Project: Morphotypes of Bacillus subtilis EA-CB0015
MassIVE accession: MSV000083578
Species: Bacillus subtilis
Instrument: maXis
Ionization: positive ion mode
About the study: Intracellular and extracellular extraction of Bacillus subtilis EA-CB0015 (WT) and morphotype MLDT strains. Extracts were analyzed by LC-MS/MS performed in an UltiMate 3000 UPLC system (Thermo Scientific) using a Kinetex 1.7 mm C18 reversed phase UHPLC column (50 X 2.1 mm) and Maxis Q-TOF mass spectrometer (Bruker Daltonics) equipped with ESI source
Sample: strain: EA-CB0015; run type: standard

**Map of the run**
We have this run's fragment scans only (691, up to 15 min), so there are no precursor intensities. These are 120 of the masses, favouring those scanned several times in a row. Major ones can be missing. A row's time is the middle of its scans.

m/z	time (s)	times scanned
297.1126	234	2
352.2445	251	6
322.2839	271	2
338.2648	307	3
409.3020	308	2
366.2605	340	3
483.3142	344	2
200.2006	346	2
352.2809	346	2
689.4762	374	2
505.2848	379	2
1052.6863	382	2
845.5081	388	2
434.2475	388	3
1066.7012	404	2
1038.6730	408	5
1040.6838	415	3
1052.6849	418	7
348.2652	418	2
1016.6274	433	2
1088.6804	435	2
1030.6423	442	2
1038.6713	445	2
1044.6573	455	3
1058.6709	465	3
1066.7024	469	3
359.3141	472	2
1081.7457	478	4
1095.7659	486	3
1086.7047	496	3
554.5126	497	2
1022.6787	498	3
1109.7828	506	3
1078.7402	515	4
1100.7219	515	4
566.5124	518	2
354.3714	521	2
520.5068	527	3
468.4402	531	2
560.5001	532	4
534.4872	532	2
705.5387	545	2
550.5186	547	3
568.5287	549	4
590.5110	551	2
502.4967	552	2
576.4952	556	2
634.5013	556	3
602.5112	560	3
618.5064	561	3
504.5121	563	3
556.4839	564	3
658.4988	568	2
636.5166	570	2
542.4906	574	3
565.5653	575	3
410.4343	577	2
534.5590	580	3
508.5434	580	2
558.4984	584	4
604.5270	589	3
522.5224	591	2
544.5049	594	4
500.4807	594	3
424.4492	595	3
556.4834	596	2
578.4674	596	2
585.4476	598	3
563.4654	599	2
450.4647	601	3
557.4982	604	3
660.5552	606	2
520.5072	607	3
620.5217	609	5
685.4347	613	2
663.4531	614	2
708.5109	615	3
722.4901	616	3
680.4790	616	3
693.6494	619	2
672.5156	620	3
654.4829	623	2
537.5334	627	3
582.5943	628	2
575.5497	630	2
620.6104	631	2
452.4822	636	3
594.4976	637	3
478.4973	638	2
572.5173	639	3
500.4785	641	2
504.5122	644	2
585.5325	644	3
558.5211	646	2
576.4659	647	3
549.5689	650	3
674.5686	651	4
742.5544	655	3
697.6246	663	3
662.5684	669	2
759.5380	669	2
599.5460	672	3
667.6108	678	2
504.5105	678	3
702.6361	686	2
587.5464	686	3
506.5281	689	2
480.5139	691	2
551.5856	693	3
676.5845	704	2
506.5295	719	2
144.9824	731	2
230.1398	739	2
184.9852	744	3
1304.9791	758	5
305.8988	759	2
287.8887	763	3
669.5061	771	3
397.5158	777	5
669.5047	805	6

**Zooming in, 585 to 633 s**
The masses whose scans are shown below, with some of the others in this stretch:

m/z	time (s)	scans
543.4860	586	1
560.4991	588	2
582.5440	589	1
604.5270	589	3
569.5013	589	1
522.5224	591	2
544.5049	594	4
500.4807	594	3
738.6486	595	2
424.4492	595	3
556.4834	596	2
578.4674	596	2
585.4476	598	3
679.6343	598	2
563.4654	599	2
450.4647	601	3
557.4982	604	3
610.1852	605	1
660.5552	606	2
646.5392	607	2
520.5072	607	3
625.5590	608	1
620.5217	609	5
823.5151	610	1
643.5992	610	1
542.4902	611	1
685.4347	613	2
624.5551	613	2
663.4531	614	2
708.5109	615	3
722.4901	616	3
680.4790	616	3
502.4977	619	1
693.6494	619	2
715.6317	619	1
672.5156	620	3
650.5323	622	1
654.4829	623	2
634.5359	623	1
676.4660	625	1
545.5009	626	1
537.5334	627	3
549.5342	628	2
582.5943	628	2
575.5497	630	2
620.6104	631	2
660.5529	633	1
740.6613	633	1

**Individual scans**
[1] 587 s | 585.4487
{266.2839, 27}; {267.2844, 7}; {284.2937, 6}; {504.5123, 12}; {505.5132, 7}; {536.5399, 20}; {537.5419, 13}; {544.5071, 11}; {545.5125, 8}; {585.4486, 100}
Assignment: The ion is C35H62NaO5+. Another ion of the same compound would help confirm this.

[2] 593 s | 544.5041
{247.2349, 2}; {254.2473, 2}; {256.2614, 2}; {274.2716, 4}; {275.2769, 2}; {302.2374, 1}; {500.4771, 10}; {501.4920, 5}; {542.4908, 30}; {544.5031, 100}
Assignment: Tentative composition C34H67NNaO2+. Another ion of the same compound would help confirm this.

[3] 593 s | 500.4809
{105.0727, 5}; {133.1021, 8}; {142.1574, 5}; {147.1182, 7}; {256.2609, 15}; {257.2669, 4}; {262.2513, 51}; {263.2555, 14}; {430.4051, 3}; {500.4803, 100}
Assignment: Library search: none. No formula scored well. Small ions: 147.1182 C11H15+, 133.1021 C10H13+.

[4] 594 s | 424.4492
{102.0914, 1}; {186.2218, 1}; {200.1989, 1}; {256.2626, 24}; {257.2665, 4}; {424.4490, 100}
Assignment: C28H58NO+; most likely C28H57NO as [M+H]+. No structure assigned. Estimated probability 0.86.
Peak formulas, by exact mass: 186.2218: C12H28N+ | 256.2626: C16H34NO+ | 424.4490: C28H58NO+ (precursor)
Possible structures for C28H57NO [M+H]+ (probability): N-dodecylhexadecanamide, CCCCCCCCCCCCCCCC(=O)NCCCCCCCCCCCC (0.46) | other (0.54)

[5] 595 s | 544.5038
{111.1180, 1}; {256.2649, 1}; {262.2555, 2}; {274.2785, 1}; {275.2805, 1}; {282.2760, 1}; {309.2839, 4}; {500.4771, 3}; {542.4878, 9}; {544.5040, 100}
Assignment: Tentative composition C34H67NNaO2+. Another ion of the same compound would help confirm this.

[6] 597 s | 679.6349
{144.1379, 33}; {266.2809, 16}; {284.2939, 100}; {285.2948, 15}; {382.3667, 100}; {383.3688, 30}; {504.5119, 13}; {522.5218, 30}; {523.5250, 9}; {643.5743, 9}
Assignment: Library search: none. Ranked ion formulas (unconfirmed): C42H83N2O4+ 0.48.

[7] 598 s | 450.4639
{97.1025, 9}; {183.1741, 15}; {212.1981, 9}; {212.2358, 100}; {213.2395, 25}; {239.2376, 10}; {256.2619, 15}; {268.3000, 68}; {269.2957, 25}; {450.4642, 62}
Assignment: Tentative composition C30H60NO+. This scan alone may not settle the call.

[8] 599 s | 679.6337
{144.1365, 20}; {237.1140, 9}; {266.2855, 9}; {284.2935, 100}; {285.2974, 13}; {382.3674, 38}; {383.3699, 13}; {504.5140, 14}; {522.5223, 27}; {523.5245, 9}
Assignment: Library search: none. Ranked ion formulas (unconfirmed): C42H83N2O4+ 0.46.

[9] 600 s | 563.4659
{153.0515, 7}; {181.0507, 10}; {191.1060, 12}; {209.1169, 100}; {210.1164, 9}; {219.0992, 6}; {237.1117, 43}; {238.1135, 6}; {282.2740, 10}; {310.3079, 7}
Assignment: C35H63O5+; most likely C35H62O5 as [M+H]+. No structure assigned. This scan alone may not settle the call. Estimated probability 0.90.
Peak formulas, by exact mass: 181.0507: C9H9O4+ | 191.1060: C12H15O2+ | 209.1169: C12H17O3+ | 237.1117: C13H17O4+

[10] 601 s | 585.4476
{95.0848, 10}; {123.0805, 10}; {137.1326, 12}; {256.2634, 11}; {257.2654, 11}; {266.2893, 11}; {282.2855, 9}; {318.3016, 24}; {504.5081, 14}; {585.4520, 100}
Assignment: Elutes with scan 9, and the two masses fit one molecule, C35H62O5, as [M+H]+ there and [M+Na]+ here. That would make the ion C35H62NaO5+.

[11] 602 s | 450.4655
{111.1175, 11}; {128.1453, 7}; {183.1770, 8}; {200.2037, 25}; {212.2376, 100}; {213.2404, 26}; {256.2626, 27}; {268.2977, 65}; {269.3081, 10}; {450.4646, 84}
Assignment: Tentative composition C30H60NO+. Estimated probability 0.81.
Peak formulas, by exact mass: 111.1175: C8H15+ | 212.2376: C14H30N+ | 256.2626: C16H34NO+ | 450.4646: C30H60NO+ (precursor)
Possible structures for C30H59NO [M+H]+ (probability): N-[(Z)-octadec-9-enyl]dodecanamide, CCCCCCCCC=CCCCCCCCCNC(=O)CCCCCCCCCCC (0.38) | other (0.62)

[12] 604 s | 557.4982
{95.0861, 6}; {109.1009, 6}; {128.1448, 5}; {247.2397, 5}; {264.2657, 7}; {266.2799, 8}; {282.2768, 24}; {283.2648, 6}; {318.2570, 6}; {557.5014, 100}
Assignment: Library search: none. No formula scored well. Small ions: 128.1448 C8H18N+, 95.0861 C7H11+.

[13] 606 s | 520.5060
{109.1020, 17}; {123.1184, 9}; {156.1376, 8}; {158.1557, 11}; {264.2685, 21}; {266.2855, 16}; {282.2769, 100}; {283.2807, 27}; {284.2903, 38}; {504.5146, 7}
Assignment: Tentative composition C34H66NO2+. This scan alone may not settle the call.

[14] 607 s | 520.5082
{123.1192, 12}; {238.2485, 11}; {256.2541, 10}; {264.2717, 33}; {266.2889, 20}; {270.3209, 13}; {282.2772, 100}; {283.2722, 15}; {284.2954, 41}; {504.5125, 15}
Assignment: ceramide; Cer 18:1;O2/16:0; C34H67NO3; [M+H-H2O]+. Double-bond positions are not determined.
Peak formulas, by exact mass: 264.2717: C18H34N+ | 284.2954: C18H38NO+

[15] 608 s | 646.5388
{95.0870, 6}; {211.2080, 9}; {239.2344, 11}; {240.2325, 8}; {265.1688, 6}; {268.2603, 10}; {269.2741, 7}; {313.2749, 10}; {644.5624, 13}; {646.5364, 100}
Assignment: Tentative composition C38H73NNaO5+. Another ion of the same compound would help confirm this.

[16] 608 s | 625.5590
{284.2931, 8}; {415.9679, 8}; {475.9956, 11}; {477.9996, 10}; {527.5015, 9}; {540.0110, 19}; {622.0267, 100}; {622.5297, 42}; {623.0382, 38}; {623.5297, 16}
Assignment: Tentative composition C38H74NO5+. The selected precursor is its M+1 isotope peak.

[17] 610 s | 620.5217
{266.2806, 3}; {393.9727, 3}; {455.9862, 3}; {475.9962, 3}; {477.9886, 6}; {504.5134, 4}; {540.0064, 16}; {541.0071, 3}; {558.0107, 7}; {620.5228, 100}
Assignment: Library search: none. No formula scored well.

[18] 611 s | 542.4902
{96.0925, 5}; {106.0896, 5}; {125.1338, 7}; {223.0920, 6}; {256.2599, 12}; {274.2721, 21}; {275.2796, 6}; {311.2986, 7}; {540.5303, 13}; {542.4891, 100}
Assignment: Tentative composition C34H65NNaO2+. Another ion of the same compound would help confirm this.

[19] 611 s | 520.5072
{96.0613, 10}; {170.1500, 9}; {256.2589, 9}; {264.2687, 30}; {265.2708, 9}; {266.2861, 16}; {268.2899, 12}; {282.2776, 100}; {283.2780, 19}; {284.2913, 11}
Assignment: The fragments point to ceramide: Cer 18:1;O2/16:0, C34H67NO3, [M+H-H2O]+.
Peak formulas, by exact mass: 264.2687: C18H34N+ | 266.2861: C18H36N+ | 282.2776: C18H36NO+

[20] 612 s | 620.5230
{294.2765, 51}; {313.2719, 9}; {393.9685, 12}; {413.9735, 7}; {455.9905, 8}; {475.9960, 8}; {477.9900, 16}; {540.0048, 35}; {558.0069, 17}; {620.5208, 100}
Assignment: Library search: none. No formula scored well.

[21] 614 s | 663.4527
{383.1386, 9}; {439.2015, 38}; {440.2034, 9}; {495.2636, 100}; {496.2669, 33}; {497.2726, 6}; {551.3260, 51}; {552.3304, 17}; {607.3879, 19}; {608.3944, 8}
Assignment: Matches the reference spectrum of Tris(2,4-di-tert-butylphenyl)phosphate. Formula C42H63O4P, ion [M+H]+, structure CC(C)(C)c1ccc(OP(=O)(Oc2ccc(C(C)(C)C)cc2C(C)(C)C)Oc2ccc(C(C)(C)C)cc2C(C)(C)C)c(C(C)(C)C)c1.
Peak formulas, by exact mass: 383.1386: C22H24O4P+ | 439.2015: C26H32O4P+ | 495.2636: C30H40O4P+ | 551.3260: C34H48O4P+ | 607.3879: C38H56O4P+

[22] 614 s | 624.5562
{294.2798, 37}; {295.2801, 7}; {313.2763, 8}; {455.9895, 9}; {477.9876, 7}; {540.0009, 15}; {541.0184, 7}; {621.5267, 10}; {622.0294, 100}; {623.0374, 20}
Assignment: Tentative composition C38H74NO5+. Much of the strong signal is not assigned to this ion.

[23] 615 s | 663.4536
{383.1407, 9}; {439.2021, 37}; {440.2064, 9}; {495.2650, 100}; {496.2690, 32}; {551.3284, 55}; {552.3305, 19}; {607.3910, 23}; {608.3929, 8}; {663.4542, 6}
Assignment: C42H63O4P, seen as [M+H]+. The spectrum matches Tris(2,4-di-tert-butylphenyl)phosphate, CC(C)(C)c1ccc(OP(=O)(Oc2ccc(C(C)(C)C)cc2C(C)(C)C)Oc2ccc(C(C)(C)C)cc2C(C)(C)C)c(C(C)(C)C)c1 (MSI level 2).
Peak formulas, by exact mass: 383.1407: C22H24O4P+ | 439.2021: C26H32O4P+ | 495.2650: C30H40O4P+ | 551.3284: C34H48O4P+ | 607.3910: C38H56O4P+ | 663.4542: C42H64O4P+ (precursor)

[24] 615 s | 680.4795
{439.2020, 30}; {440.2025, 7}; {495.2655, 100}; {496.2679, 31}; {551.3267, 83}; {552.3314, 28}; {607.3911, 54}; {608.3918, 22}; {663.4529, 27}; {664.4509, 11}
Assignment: Comes out with scan 21, and the two masses fit one molecule, C42H63O4P, as [M+H]+ there and [M+NH4]+ here. So this ion is probably C42H67NO4P+.
Peak formulas, by exact mass: 439.2020: C26H32O4P+ | 495.2655: C30H40O4P+ | 551.3267: C34H48O4P+ | 607.3911: C38H56O4P+ | 663.4529: C42H64O4P+ | 664.4509: C41H63NO4P+

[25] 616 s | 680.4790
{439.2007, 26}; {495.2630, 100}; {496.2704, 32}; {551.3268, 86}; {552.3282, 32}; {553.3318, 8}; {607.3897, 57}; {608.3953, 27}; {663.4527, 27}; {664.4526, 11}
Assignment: Appears at about the same time as scan 21, and together they fit one molecule, C42H63O4P, as [M+H]+ there and [M+NH4]+ here. That would make the ion C42H67NO4P+.
Peak formulas, by exact mass: 439.2007: C26H32O4P+ | 495.2630: C30H40O4P+ | 551.3268: C34H48O4P+ | 607.3897: C38H56O4P+ | 663.4527: C42H64O4P+ | 664.4526: C41H63NO4P+

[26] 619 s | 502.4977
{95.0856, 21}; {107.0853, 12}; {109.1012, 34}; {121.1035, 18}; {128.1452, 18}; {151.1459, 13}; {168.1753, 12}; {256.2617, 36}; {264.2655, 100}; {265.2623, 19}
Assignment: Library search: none. No formula scored well. Small ions: 168.1753 C11H22N+.

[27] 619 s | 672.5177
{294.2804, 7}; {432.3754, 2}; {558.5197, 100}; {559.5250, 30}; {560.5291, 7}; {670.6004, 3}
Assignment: Reads as inorganic or metal-containing ion. Estimated probability 0.80.

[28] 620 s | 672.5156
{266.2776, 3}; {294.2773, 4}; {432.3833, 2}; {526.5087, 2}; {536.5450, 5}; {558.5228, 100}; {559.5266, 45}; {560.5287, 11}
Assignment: Reads as inorganic or metal-containing ion. Estimated probability 0.80.

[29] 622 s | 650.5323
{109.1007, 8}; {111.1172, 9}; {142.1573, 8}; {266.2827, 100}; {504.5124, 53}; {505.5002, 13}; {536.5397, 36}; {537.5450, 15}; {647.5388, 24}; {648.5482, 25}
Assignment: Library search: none. Ranked ion formulas (unconfirmed): C39H72NO6+ 0.31. Small ions: 111.1172 C8H15+.

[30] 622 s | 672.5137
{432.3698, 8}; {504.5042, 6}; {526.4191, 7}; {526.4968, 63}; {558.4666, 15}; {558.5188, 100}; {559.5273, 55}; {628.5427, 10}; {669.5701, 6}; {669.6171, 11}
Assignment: Reads as inorganic or metal-containing ion. This scan alone may not settle the call. Estimated probability 0.78.

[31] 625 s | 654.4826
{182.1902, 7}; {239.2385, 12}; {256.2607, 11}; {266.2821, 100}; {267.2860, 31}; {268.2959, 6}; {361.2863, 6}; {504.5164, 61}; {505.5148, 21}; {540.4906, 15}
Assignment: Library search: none. No formula scored well.

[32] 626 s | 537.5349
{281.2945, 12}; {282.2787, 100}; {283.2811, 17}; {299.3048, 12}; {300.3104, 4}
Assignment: [M+H]+ of C34H68N2O2; a weak lead is N-[2-(hexadecanoylamino)ethyl]hexadecanamide, CCCCCCCCCCCCCCCC(=O)NCCNC(=O)CCCCCCCCCCCCCCC or something close to it. Estimated probability 0.68.
Peak formulas, by exact mass: 281.2945: C18H37N2+ | 282.2787: C18H36NO+ | 299.3048: C18H39N2O+

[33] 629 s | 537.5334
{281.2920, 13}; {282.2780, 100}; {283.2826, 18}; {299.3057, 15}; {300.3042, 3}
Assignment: [M+H]+ of C34H68N2O2; a weak lead is N-[2-(hexadecanoylamino)ethyl]hexadecanamide, CCCCCCCCCCCCCCCC(=O)NCCNC(=O)CCCCCCCCCCCCCCC or something close to it. Estimated probability 0.68.
Peak formulas, by exact mass: 282.2780: C18H36NO+ | 299.3057: C18H39N2O+

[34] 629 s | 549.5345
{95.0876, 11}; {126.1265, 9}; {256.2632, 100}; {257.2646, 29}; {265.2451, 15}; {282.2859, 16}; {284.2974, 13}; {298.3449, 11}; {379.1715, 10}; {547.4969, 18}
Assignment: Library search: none. Ranked ion formulas (unconfirmed): C35H69N2O2+ 0.13.

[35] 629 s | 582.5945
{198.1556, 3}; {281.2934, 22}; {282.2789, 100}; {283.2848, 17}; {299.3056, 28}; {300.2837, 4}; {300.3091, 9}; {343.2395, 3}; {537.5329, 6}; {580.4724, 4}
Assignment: [M+NH4]+ of C36H72N2O2; a weak lead is N-[2-(hexadecanoylamino)ethyl]octadecanamide, CCCCCCCCCCCCCCCCCC(=O)NCCNC(=O)CCCCCCCCCCCCCCC or something close to it. Estimated probability 0.69.
Peak formulas, by exact mass: 281.2934: C18H37N2+ | 282.2789: C18H36NO+ | 299.3056: C18H39N2O+ | 537.5329: C34H69N2O2+

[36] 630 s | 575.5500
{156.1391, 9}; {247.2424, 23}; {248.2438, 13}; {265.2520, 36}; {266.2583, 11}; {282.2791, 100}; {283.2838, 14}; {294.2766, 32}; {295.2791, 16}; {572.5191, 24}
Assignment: Tentative composition C37H71N2O2+. Estimated probability 0.58.
Peak formulas, by exact mass: 156.1391: C9H18NO+ | 247.2424: C18H31+ | 265.2520: C18H33O+ | 282.2791: C18H36NO+
Possible structures for C37H70N2O2 [M+H]+ (probability): N-[[[(E)-octadec-9-enoyl]amino]methyl]octadec-9-enamide, CCCCCCCCC=CCCCCCCCC(=O)NCNC(=O)CCCCCCCC=CCCCCCCCC (0.45) | other (0.55)

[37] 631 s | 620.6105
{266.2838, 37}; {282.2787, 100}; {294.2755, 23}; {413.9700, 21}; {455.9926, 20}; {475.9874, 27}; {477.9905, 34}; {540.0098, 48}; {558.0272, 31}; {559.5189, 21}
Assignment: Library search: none. No formula scored well.

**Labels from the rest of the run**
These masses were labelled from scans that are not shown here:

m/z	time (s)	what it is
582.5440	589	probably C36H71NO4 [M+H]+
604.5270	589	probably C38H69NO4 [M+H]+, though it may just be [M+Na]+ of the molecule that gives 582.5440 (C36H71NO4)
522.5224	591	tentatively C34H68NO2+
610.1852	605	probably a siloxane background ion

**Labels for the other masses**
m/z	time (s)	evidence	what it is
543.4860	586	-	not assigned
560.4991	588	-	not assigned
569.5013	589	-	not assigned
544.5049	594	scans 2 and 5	tentatively C34H67NNaO2+
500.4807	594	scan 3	not assigned
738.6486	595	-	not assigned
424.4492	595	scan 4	probably C28H57NO [M+H]+
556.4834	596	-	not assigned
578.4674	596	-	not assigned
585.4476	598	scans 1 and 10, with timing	probably [M+Na]+ of the molecule that gives 563.4654 (C35H62O5)
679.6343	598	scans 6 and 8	not assigned
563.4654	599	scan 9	probably C35H62O5 [M+H]+
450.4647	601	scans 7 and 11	tentatively C30H60NO+
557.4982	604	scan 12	not assigned
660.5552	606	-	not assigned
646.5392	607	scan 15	tentatively C38H73NNaO5+
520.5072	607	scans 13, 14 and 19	Cer 18:1;O2/16:0, C34H67NO3 [M+H-H2O]+
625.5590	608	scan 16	perhaps an isotope peak of C38H74NO5+
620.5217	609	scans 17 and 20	not assigned
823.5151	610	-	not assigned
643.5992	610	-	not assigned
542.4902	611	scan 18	tentatively C34H65NNaO2+
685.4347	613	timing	probably [M+Na]+ of the molecule that gives 663.4531 (putatively Tris(2,4-di-tert-butylphenyl)phosphate), usually a lab contaminant
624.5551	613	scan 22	tentatively C38H74NO5+ (the spectrum may be mixed)
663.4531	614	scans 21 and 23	putatively Tris(2,4-di-tert-butylphenyl)phosphate, C42H63O4P [M+H]+, usually a lab contaminant
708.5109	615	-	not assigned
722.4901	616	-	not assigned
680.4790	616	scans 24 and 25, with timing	probably [M+NH4]+ of the molecule that gives 663.4531 (putatively Tris(2,4-di-tert-butylphenyl)phosphate), usually a lab contaminant
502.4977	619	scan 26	not assigned
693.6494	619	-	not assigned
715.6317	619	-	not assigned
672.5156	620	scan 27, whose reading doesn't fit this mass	not assigned
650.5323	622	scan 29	not assigned
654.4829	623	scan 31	not assigned
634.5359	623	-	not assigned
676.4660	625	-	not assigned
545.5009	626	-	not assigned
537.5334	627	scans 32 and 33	tentatively N-[2-(hexadecanoylamino)ethyl]hexadecanamide or an isomer, C34H68N2O2 [M+H]+, usually a lab contaminant
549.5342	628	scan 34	not assigned
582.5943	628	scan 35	tentatively N-[2-(hexadecanoylamino)ethyl]octadecanamide or an isomer, C36H72N2O2 [M+NH4]+, usually a lab contaminant
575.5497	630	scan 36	tentatively C37H71N2O2+
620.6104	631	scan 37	not assigned
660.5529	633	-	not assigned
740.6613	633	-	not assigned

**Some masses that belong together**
- At 599 s, 2 masses probably come from one molecule, C35H62O5: 563.4654 [M+H]+ and 585.4476 [M+Na]+.
- At 614 s, 3 masses probably come from one molecule, putatively Tris(2,4-di-tert-butylphenyl)phosphate (C42H63O4P), usually a lab contaminant: 663.4531 [M+H]+, 685.4347 [M+Na]+ and 680.4790 [M+NH4]+.